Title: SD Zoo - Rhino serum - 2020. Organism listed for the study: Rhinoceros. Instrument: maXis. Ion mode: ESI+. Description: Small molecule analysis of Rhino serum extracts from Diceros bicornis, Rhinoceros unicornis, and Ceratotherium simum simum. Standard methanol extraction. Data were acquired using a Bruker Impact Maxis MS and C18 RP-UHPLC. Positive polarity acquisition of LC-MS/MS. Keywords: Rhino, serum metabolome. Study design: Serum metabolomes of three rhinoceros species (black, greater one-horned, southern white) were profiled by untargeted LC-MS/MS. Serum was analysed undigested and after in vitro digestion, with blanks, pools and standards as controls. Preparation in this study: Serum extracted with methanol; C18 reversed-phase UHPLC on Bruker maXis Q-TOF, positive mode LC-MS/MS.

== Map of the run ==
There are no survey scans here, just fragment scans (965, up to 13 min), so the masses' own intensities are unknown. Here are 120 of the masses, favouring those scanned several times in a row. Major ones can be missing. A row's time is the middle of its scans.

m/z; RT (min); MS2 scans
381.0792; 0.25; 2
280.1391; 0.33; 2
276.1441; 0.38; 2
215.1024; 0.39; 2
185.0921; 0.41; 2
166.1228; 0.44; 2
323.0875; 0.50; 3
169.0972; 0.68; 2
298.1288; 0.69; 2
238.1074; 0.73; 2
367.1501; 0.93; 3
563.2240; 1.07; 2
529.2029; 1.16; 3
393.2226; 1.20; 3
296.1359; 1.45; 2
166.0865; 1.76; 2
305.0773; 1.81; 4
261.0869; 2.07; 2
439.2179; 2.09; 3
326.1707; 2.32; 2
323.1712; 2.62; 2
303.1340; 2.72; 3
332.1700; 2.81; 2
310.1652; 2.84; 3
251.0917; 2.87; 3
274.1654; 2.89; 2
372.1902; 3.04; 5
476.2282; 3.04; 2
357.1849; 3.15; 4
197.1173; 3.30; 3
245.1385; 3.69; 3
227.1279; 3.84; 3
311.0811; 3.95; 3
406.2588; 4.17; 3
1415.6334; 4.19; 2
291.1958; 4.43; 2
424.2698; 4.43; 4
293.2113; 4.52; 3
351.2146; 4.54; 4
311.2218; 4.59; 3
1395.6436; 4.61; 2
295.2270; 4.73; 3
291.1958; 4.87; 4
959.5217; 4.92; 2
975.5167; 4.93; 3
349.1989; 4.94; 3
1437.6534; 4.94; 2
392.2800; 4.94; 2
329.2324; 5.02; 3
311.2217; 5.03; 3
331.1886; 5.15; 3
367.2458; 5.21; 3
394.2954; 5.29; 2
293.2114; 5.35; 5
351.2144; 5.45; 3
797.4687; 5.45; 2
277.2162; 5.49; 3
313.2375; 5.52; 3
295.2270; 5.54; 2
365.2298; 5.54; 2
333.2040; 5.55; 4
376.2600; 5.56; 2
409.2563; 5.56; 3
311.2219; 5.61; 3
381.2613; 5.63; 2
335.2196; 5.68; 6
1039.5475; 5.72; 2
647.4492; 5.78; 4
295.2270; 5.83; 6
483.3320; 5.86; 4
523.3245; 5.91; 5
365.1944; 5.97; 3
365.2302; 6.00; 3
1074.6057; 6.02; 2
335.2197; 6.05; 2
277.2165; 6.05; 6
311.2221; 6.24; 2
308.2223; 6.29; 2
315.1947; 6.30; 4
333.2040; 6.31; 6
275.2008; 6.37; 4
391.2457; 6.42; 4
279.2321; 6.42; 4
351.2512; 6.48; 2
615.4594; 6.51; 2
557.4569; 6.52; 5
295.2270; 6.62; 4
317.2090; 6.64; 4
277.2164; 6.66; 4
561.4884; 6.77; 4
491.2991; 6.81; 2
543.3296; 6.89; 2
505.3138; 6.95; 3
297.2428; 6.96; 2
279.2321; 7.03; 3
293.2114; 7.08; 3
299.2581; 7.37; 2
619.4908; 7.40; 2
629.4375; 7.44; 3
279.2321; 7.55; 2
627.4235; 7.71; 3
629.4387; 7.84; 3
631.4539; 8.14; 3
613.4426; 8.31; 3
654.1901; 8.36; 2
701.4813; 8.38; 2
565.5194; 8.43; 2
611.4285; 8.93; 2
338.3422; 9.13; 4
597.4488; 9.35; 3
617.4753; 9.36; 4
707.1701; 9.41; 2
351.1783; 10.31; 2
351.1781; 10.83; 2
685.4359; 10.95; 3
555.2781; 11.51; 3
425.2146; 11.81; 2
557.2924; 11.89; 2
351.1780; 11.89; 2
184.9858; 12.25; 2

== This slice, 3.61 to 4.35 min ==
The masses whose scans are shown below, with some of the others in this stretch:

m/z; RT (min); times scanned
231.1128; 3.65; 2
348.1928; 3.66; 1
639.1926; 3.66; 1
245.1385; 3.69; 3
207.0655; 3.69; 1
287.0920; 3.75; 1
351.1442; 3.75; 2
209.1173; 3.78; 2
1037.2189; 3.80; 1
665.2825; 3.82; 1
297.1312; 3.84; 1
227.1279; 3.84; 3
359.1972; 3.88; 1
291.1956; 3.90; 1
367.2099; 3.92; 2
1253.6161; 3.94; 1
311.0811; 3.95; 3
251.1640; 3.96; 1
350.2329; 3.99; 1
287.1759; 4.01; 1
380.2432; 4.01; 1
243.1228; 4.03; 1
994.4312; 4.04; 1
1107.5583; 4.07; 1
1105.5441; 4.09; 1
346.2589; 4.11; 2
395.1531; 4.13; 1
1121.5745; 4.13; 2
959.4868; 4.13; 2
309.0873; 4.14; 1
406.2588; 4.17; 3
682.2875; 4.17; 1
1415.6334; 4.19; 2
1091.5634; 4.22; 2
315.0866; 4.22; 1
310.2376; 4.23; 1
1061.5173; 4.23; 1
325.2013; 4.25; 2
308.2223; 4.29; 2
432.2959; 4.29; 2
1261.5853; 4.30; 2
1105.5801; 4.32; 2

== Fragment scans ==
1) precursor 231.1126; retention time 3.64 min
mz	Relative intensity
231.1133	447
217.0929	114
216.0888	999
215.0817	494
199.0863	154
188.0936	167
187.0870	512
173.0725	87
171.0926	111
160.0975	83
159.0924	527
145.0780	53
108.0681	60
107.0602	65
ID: Likely formula C13H14N2O2 ([M+H]+, ion C13H15N2O2+).
Annotated peaks:
107.0602 C6H7N2+
159.0924 C10H11N2+ loss of C3H4O2
171.0926 C11H11N2+ loss of C2H4O2
187.0870 C11H11N2O+ loss of C2H4O
199.0863 C12H11N2O+ loss of CH4O
215.0817 C12H11N2O2+ loss of CH4
231.1133 C13H15N2O2+ precursor

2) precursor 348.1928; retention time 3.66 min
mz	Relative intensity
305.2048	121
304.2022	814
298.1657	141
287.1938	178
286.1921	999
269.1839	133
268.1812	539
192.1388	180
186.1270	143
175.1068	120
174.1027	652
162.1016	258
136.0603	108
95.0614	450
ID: Low-mass fragments fit 174.1027 C10H12N3+. Candidate ion formulas, none certain: C18H26N3O4+, score 0.18.

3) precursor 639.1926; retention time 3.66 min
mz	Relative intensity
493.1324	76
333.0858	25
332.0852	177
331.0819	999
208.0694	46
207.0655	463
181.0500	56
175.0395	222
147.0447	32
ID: Likely formula C29H34O16 ([M+H]+, ion C29H35O16+). Likely class: Flavonoids.
Annotated peaks:
175.0395 C10H7O3+
181.0500 C9H9O4+
207.0655 C11H11O4+
331.0819 C17H15O7+

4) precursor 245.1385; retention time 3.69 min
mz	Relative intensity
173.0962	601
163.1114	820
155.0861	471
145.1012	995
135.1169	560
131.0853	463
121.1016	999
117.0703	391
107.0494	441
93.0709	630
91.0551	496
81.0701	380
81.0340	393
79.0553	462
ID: Likely formula C12H20O5 ([M+H]+, ion C12H21O5+).
Annotated peaks:
79.0553 C6H7+
81.0340 C5H5O+
81.0701 C6H9+
91.0551 C7H7+
93.0709 C7H9+
107.0494 C7H7O+
117.0703 C9H9+
121.1016 C9H13+
131.0853 C10H11+
135.1169 C10H15+
145.1012 C11H13+
155.0861 C12H11+
163.1114 C11H15O+
173.0962 C12H13O+

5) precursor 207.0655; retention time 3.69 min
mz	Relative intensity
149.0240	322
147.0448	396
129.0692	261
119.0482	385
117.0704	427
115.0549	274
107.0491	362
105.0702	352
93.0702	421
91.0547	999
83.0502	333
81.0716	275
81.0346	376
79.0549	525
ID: Ion formula C11H11O4+; adduct and structure open.
Annotated peaks:
79.0549 C6H7+
81.0346 C5H5O+
83.0502 C5H7O+
91.0547 C7H7+
93.0702 C7H9+
105.0702 C8H9+
107.0491 C7H7O+
115.0549 C9H7+ loss of C2H4O4
117.0704 C9H9+ loss of C2H2O4
147.0448 C9H7O2+ loss of C2H4O2
149.0240 C8H5O3+ loss of C3H6O

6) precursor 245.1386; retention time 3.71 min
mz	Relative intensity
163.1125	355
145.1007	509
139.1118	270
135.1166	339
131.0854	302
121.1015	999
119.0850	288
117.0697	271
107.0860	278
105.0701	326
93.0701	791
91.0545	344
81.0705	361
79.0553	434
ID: Likely formula C12H20O5 ([M+H]+, ion C12H21O5+).
Annotated peaks:
79.0553 C6H7+
81.0705 C6H9+
91.0545 C7H7+
93.0701 C7H9+
105.0701 C8H9+
107.0860 C8H11+
117.0697 C9H9+
119.0850 C9H11+
121.1015 C9H13+
131.0854 C10H11+
135.1166 C10H15+
139.1118 C9H15O+
145.1007 C11H13+
163.1125 C11H15O+

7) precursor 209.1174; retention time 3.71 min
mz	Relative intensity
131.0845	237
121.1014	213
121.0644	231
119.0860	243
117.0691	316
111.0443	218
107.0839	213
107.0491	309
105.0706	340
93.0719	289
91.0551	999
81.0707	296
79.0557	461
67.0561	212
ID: Ion formula C12H17O3+; adduct and structure open.
Annotated peaks:
81.0707 C6H9+
91.0551 C7H7+
105.0706 C8H9+
107.0491 C7H7O+
111.0443 C6H7O2+ loss of C6H10O
119.0860 C9H11+ loss of C3H6O3
121.0644 C8H9O+ loss of C4H8O2
121.1014 C9H13+ loss of C3H4O3

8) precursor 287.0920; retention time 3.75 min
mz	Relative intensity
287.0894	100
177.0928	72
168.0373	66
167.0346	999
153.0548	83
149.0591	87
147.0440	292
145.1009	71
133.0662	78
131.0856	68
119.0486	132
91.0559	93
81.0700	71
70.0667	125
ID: Low-mass fragments fit 153.0548 C8H9O3+, 131.0856 C10H11+, 81.0700 C6H9+.

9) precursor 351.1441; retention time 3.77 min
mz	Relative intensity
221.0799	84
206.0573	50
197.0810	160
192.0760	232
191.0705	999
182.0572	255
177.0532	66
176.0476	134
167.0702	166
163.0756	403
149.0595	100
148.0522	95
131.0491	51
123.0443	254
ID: Likely formula C18H22O7 ([M+H]+, ion C18H23O7+).
Annotated peaks:
123.0443 C7H7O2+
131.0491 C9H7O+
149.0595 C9H9O2+
163.0756 C10H11O2+
167.0702 C9H11O3+
176.0476 C10H8O3+•
182.0572 C9H10O4+•
191.0705 C11H11O3+
197.0810 C10H13O4+

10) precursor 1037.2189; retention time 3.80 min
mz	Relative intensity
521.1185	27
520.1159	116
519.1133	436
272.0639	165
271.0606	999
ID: Ion formula C48H45O26+; adduct and structure open.
Annotated peaks:
271.0606 C15H11O5+
519.1133 C24H23O13+
Candidates for C24H22O13 [2M+H]+, with the chance of each:
O=C(O)CC(=O)OCC1OC(Oc2cc(O)c3c(=O)cc(-c4ccc(O)cc4)oc3c2)C(O)C(O)C1O: 10%
Malonylgenistin, O=C(O)CC(=O)OCC1OC(Oc2cc(O)c3c(=O)c(-c4ccc(O)cc4)coc3c2)C(O)C(O)C1O: 5%
none of these: 85%

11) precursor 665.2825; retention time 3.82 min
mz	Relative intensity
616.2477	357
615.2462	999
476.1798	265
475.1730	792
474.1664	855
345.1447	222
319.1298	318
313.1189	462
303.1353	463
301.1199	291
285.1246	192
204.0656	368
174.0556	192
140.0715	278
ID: Likely formula C34H40N4O10 ([M+H]+, ion C34H41N4O10+). Likely class: Tetrapyrroles and derivatives.
Annotated peaks:
140.0715 C7H10NO2+
174.0556 C10H8NO2+
204.0656 C11H10NO3+
285.1246 C16H17N2O3+
301.1199 C16H17N2O4+
303.1353 C16H19N2O4+
313.1189 C17H17N2O4+
319.1298 C16H19N2O5+
345.1447 C18H21N2O5+
474.1664 C26H24N3O6+
475.1730 C23H27N2O9+
476.1798 C23H28N2O9+•
615.2462 C33H35N4O8+

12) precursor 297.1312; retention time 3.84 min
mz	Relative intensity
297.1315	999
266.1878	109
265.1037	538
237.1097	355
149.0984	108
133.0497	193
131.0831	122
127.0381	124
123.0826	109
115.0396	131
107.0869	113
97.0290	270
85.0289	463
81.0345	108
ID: Tentative composition C13H22NaO6+. This spectrum alone may not be enough to confirm it.
Annotated peaks:
81.0345 C5H5O+
85.0289 C4H5O2+
97.0290 C5H5O2+
115.0396 C5H7O3+
133.0497 C5H9O4+
237.1097 C11H18NaO4+ loss of C2H4O2
297.1315 C13H22NaO6+ precursor
Candidates for C13H22O6 [M+Na]+, with the chance of each:
2,2-bis(acetyloxymethyl)pentyl acetate, CCCC(COC(C)=O)(COC(C)=O)COC(C)=O: 13%
none of these: 87%

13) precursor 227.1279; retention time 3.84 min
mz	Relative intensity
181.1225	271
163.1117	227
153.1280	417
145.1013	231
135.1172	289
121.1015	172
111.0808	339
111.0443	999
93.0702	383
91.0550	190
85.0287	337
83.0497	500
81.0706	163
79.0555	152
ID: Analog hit: Dihydrojasmonic Acid | CCCCCC1C(=O)CCC1CC(=O)O | [M+H-H2O]+ | delta +31.9898 | +O2. That gives C12H19O4+. The scaffold is a hypothesis.
Annotated peaks:
81.0706 C6H9+
83.0497 C5H7O+
85.0287 C4H5O2+
91.0550 C7H7+
93.0702 C7H9+
111.0443 C6H7O2+
111.0808 C7H11O+
121.1015 C9H13+
135.1172 C10H15+ loss of C2H4O4
153.1280 C10H17O+ loss of C2H2O3
181.1225 C11H17O2+ loss of CH2O2

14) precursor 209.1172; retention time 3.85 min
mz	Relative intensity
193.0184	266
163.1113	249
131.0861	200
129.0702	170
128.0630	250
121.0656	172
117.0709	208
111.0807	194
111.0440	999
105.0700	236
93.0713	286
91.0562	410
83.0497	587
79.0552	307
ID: Ion formula C12H17O3+; adduct and structure open.
Annotated peaks:
79.0552 C6H7+
83.0497 C5H7O+
105.0700 C8H9+
111.0440 C6H7O2+ loss of C6H10O
111.0807 C7H11O+ loss of C5H6O2
117.0709 C9H9+ loss of C3H8O3
121.0656 C8H9O+ loss of C4H8O2
128.0630 C10H8+•
129.0702 C10H9+
131.0861 C10H11+ loss of C2H6O3
163.1113 C11H15O+ loss of CH2O2

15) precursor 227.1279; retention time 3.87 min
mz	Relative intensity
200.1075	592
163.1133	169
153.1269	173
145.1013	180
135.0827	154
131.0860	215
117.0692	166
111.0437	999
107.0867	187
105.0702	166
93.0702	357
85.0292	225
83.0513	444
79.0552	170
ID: Likely formula C12H18O4 ([M+H]+, ion C12H19O4+).
Annotated peaks:
79.0552 C6H7+
85.0292 C4H5O2+
93.0702 C7H9+
105.0702 C8H9+
107.0867 C8H11+
111.0437 C6H7O2+
117.0692 C9H9+
131.0860 C10H11+
145.1013 C11H13+
153.1269 C10H17O+ loss of C2H2O3

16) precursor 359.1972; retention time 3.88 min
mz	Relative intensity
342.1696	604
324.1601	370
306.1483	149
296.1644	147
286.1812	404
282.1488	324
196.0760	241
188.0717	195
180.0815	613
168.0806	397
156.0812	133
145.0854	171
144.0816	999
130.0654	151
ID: Likely formula C20H26N2O4 ([M+H]+, ion C20H27N2O4+).
Annotated peaks:
130.0654 C9H8N+
144.0816 C10H10N+
156.0812 C11H10N+
168.0806 C12H10N+
180.0815 C13H10N+
188.0717 C11H10NO2+
196.0760 C13H10NO+
282.1488 C18H20NO2+ loss of C2H7NO2
286.1812 C18H24NO2+ loss of C2H3NO2
296.1644 C19H22NO2+ loss of CH5NO2
324.1601 C20H22NO3+ loss of H2O + NH3
Candidates for C20H26N2O4 [M+H]+, with the chance of each:
O=C(O)CCCCCCCC1NC(C(=O)O)Cc2c1[nH]c1ccccc21 (in silico): 15%
none of these: 85%

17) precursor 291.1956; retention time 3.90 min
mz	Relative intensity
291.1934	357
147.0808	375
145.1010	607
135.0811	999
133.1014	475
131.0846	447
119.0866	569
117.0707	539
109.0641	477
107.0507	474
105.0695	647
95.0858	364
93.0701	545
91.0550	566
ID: Ion formula C18H27O3+; adduct and structure open.
Annotated peaks:
91.0550 C7H7+
93.0701 C7H9+
95.0858 C7H11+
105.0695 C8H9+
109.0641 C7H9O+
117.0707 C9H9+
119.0866 C9H11+
133.1014 C10H13+
135.0811 C9H11O+
145.1010 C11H13+
147.0808 C10H11O+
291.1934 C18H27O3+ precursor
Candidates for C18H26O3 [M+H]+, with the chance of each:
CCC=CC=C1C(=O)C=CC1CCCCCCCC(=O)O: 22%
none of these: 78%

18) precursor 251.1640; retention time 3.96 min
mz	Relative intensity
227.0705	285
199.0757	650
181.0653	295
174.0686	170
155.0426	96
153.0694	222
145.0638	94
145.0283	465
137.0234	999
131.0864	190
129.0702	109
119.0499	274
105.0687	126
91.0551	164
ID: Low-mass fragments fit 137.0234 C7H5O3+.

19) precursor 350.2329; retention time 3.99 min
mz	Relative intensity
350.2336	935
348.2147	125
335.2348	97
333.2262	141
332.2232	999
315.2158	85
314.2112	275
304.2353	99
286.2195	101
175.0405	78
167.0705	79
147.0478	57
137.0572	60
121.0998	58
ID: Likely formula C20H31NO4 ([M+H]+, ion C20H32NO4+).
Annotated peaks:
167.0705 C9H11O3+
332.2232 C20H30NO3+ loss of H2O
350.2336 C20H32NO4+ precursor

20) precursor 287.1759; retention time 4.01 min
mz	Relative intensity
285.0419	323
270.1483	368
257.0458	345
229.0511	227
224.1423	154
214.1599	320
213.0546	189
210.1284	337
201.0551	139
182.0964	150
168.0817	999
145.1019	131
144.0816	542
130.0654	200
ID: Likely formula C17H22N2O2 ([M+H]+, ion C17H23N2O2+). This scan alone may not settle the call.
Annotated peaks:
130.0654 C9H8N+
144.0816 C10H10N+
145.1019 C11H13+
168.0817 C12H10N+
182.0964 C13H12N+
210.1284 C15H16N+ loss of C2H7NO2
214.1599 C15H20N+ loss of C2H3NO2
Candidates for C17H22N2O2 [M+H]+, with the chance of each:
CCCCCC1NC(C(=O)O)Cc2c1[nH]c1ccccc21: 31%
none of these: 69%

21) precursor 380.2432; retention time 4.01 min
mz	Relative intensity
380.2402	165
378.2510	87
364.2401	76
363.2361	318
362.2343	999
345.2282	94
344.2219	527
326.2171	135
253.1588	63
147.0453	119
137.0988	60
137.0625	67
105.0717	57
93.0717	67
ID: Likely formula C21H33NO5 ([M+H]+, ion C21H34NO5+).
Annotated peaks:
147.0453 C9H7O2+
253.1588 C18H21O+
362.2343 C21H32NO4+ loss of H2O
380.2402 C21H34NO5+ precursor

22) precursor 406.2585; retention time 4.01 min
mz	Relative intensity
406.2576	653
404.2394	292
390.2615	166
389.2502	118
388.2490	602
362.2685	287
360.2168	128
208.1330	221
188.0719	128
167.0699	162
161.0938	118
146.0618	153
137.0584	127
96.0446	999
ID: Mass differences fit H2O to 388.2490, CO2 to 362.2685, C2H6O to 360.2168. Low-mass fragments fit 96.0446 C5H6NO+.

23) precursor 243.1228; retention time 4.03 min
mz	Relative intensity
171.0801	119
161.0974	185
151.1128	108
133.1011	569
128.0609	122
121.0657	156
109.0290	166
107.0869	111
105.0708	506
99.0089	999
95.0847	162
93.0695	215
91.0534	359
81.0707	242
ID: Tentative composition C12H19O5+.
Annotated peaks:
81.0707 C6H9+
93.0695 C7H9+
99.0089 C4H3O3+
105.0708 C8H9+
109.0290 C6H5O2+
121.0657 C8H9O+
133.1011 C10H13+
151.1128 C10H15O+ loss of C2H4O4
161.0974 C11H13O+
171.0801 C12H11O+

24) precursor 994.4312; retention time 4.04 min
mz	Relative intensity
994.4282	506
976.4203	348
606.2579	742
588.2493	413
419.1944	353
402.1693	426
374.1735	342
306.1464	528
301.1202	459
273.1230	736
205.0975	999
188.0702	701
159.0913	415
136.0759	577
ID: Low-mass fragments fit 136.0759 C8H10NO+.

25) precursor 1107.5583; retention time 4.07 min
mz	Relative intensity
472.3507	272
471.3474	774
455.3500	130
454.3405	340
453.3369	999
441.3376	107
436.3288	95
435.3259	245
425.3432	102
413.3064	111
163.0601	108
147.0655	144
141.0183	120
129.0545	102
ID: Likely formula C53H86O24 ([M+H]+, ion C53H87O24+).
Annotated peaks:
129.0545 C6H9O3+
141.0183 C6H5O4+
147.0655 C6H11O4+
163.0601 C6H11O5+
413.3064 C27H41O3+
425.3432 C29H45O2+
435.3259 C30H43O2+
441.3376 C29H45O3+
453.3369 C30H45O3+
471.3474 C30H47O4+

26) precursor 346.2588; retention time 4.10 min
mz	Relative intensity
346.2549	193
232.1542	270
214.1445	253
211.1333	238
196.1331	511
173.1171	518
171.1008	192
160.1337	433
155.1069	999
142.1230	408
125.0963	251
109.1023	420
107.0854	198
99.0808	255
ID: Likely formula C18H35NO5 ([M+H]+, ion C18H36NO5+).
Annotated peaks:
99.0808 C6H11O+
107.0854 C8H11+
109.1023 C8H13+
125.0963 C8H13O+
142.1230 C8H16NO+
155.1069 C9H15O2+
160.1337 C8H18NO2+
173.1171 C9H17O3+
214.1445 C11H20NO3+
232.1542 C11H22NO4+

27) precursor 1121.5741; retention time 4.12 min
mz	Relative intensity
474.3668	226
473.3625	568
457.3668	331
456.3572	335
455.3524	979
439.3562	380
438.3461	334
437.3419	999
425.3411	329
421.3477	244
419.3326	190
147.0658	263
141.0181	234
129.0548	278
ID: Likely formula C54H88O24 ([M+H]+, ion C54H89O24+). Likely class: Prenol lipids.
Annotated peaks:
129.0548 C6H9O3+
141.0181 C6H5O4+
147.0658 C6H11O4+
419.3326 C30H43O+
421.3477 C30H45O+
437.3419 C30H45O2+
455.3524 C30H47O3+
473.3625 C30H49O4+

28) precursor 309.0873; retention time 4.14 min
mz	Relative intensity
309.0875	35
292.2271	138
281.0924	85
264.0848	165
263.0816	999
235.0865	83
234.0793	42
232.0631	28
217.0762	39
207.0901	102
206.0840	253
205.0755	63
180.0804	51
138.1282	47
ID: [M+H]+ of C17H12N2O4, probably Flazin, O=C(O)c1cc2c([nH]c3ccccc32)c(-c2ccc(CO)o2)n1. Likely class: Harmala alkaloids.
Annotated peaks:
180.0804 C13H10N+
206.0840 C14H10N2+•
235.0865 C15H11N2O+ loss of C2H2O3
263.0816 C16H11N2O2+ loss of CH2O2
281.0924 C16H13N2O3+ loss of CO
309.0875 C17H13N2O4+ precursor
Candidates for C17H12N2O4 [M+H]+, with the chance of each:
Flazin, O=C(O)c1cc2c([nH]c3ccccc32)c(-c2ccc(CO)o2)n1: 81%
none of these: 19%

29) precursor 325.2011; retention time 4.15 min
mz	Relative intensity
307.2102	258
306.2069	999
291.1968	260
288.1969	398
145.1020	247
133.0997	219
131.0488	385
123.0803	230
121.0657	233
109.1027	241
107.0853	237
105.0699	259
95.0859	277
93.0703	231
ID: Tentative composition C18H29O5+.
Annotated peaks:
93.0703 C7H9+
95.0859 C7H11+
105.0699 C8H9+
107.0853 C8H11+
121.0657 C8H9O+
123.0803 C8H11O+
131.0488 C9H7O+
145.1020 C11H13+

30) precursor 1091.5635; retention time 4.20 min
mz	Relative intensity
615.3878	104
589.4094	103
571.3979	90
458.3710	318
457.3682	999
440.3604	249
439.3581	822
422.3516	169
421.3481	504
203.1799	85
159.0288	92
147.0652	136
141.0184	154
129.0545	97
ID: Likely formula C53H86O23 ([M+H]+, ion C53H87O23+).
Annotated peaks:
129.0545 C6H9O3+
141.0184 C6H5O4+
147.0652 C6H11O4+
159.0288 C6H7O5+
203.1799 C15H23+
421.3481 C30H45O+
439.3581 C30H47O2+
457.3682 C30H49O3+
Candidates for C53H86O23 [M+H]+, with the chance of each:
Kudzusaponin SA3, CC1OC(OC2C(OC3C(OC4CCC5(C)C(CCC6(C)C5CC=C5C7CC(C)(C)C(O)C(OC8OCC(O)C(O)C8O)C7(C)CCC56C)C4(C)CO)OC(C(=O)O)C(O)C3O)OC(CO)C(O)C2O)C(O)C(O)C1O: 16%
none of these: 84%

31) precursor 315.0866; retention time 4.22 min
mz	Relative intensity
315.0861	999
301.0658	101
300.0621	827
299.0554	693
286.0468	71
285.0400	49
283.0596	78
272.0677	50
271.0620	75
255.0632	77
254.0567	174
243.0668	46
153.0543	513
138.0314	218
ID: Likely formula C17H14O6 ([M+H]+, ion C17H15O6+). Likely class: Isoflavonoids.
Annotated peaks:
138.0314 C7H6O3+•
153.0543 C8H9O3+
285.0400 C15H9O6+ loss of C2H6
299.0554 C16H11O6+ loss of CH4
315.0861 C17H15O6+ precursor

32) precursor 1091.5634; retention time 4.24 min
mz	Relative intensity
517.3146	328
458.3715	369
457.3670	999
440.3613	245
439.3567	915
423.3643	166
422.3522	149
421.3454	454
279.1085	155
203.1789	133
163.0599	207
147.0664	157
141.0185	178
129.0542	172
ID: Ion formula C53H87O23+; adduct and structure open.

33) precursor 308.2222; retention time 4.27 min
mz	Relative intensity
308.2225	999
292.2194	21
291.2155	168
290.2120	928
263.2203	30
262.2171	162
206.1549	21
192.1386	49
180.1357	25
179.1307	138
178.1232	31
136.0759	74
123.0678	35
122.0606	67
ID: Likely formula C18H29NO3 ([M+H]+, ion C18H30NO3+). Likely class: Pyridines and derivatives.
Annotated peaks:
122.0606 C7H8NO+
136.0759 C8H10NO+
179.1307 C11H17NO+•
192.1386 C12H18NO+
262.2171 C17H28NO+ loss of CH2O2
290.2120 C18H28NO2+ loss of H2O
308.2225 C18H30NO3+ precursor

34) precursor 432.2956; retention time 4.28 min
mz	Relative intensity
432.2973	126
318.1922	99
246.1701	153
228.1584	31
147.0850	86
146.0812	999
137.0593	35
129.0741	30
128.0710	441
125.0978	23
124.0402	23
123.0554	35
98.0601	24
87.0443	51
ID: Tentative composition C22H42NO7+.
Annotated peaks:
87.0443 C4H7O2+
128.0710 C6H10NO2+
146.0812 C6H12NO3+
246.1701 C12H24NO4+
318.1922 C15H28NO6+
432.2973 C22H42NO7+ precursor

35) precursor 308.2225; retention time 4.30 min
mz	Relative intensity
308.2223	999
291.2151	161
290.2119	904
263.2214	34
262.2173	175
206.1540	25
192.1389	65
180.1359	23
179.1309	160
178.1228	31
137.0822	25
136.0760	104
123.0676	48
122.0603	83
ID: Likely formula C18H29NO3 ([M+H]+, ion C18H30NO3+). Likely class: Pyridines and derivatives.
Annotated peaks:
122.0603 C7H8NO+
136.0760 C8H10NO+
179.1309 C11H17NO+•
192.1389 C12H18NO+
262.2173 C17H28NO+ loss of CH2O2
290.2119 C18H28NO2+ loss of H2O
308.2223 C18H30NO3+ precursor

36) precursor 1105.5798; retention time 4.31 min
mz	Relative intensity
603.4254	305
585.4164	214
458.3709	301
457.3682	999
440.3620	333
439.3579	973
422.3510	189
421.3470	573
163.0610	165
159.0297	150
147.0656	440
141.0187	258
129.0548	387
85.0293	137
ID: Likely formula C54H88O23 ([M+H]+, ion C54H89O23+). Likely class: Prenol lipids.
Annotated peaks:
85.0293 C4H5O2+
129.0548 C6H9O3+
141.0187 C6H5O4+
147.0656 C6H11O4+
159.0297 C6H7O5+
163.0610 C6H11O5+
421.3470 C30H45O+
439.3579 C30H47O2+
457.3682 C30H49O3+
Candidates for C54H88O23 [M+H]+, with the chance of each:
Primulic acid, CC1OC(OC2C(OC3CCC4(C)C(CCC5(C)C4CC=C4C6CC(C)(C)CCC6(CO)C(O)CC45C)C3(C)C)OC(C(=O)O)C(OC3OC(COC4OC(CO)C(O)C(O)C4O)C(O)C(O)C3O)C2O)C(O)C(O)C1O: 8%
CC1OC(OC2C(OC3C(OC4CCC5(C)C(CCC6(C)C5CC=C5C7CC(C)(CO)CC(OC8OC(C)C(O)C(O)C8O)C7(C)CCC56C)C4(C)CO)OC(C(=O)O)C(O)C3O)OC(CO)C(O)C2O)C(O)C(O)C1O: 3%
CC1OC(OC2C(OC3OC(CO)C(O)C(O)C3OC3OC(CO)C(O)C(O)C3O)OC(C(=O)OC3CCC4(C)C(CCC5(C)C4CC=C4C6CC(C)(C)CCC6(CO)C(O)CC45C)C3(C)C)C(O)C2O)C(O)C(O)C1O: 3%
none of these: 86%

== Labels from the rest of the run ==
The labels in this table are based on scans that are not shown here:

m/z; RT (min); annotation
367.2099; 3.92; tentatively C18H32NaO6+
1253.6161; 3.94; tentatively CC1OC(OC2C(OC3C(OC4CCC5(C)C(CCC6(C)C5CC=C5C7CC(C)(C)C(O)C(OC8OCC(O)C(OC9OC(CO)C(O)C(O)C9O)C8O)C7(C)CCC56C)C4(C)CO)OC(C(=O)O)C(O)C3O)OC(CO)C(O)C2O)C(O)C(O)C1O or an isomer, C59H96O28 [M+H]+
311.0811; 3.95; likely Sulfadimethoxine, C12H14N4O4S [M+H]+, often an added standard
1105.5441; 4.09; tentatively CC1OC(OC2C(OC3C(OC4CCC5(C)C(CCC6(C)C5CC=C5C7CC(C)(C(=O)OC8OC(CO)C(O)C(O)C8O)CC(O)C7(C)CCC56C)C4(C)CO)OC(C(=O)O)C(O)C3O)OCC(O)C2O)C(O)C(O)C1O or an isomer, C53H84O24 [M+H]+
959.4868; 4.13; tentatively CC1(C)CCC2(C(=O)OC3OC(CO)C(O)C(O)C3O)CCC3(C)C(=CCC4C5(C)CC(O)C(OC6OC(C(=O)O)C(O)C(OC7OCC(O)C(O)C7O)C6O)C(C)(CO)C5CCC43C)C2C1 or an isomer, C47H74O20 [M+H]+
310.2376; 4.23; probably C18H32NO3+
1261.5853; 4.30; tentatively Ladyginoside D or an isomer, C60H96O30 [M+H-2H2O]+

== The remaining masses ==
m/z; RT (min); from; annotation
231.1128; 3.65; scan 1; probably C13H14N2O2 [M+H]+
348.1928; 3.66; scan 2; no label
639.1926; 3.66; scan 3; probably C29H34O16 [M+H]+
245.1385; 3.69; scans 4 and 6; probably C12H20O5 [M+H]+
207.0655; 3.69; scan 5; C11H11O4+
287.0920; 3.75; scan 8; no label
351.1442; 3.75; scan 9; probably C18H22O7 [M+H]+
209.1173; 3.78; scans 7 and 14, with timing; probably [M+H-H2O]+ of the molecule that gives 227.1279 (C12H18O4)
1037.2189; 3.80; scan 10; C48H45O26+
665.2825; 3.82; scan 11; probably C34H40N4O10 [M+H]+
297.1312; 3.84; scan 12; tentatively C13H22NaO6+
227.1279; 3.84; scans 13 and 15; probably C12H18O4 [M+H]+
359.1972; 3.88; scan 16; probably C20H26N2O4 [M+H]+
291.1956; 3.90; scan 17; C18H27O3+
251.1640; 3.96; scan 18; no label
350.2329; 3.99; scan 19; probably C20H31NO4 [M+H]+
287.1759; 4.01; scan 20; probably C17H22N2O2 [M+H]+
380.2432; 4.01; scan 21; probably C21H33NO5 [M+H]+
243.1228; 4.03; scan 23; tentatively C12H19O5+
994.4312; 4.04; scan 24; no label
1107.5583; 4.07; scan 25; probably C53H86O24 [M+H]+
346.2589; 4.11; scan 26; probably C18H35NO5 [M+H]+
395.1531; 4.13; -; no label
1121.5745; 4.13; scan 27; probably C54H88O24 [M+H]+
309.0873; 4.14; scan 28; likely Flazin, C17H12N2O4 [M+H]+
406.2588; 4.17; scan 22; no label
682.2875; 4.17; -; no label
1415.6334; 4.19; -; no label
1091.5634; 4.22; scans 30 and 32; probably C53H86O23 [M+H]+
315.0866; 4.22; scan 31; probably C17H14O6 [M+H]+
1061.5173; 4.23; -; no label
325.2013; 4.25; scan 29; tentatively C18H29O5+
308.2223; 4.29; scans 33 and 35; probably C18H29NO3 [M+H]+
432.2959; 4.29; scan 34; tentatively C22H42NO7+
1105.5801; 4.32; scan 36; probably C54H88O23 [M+H]+

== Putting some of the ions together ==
- At 3.84 min, 2 masses probably come from one molecule, C12H18O4: 227.1279 [M+H]+ and 209.1173 [M+H-H2O]+.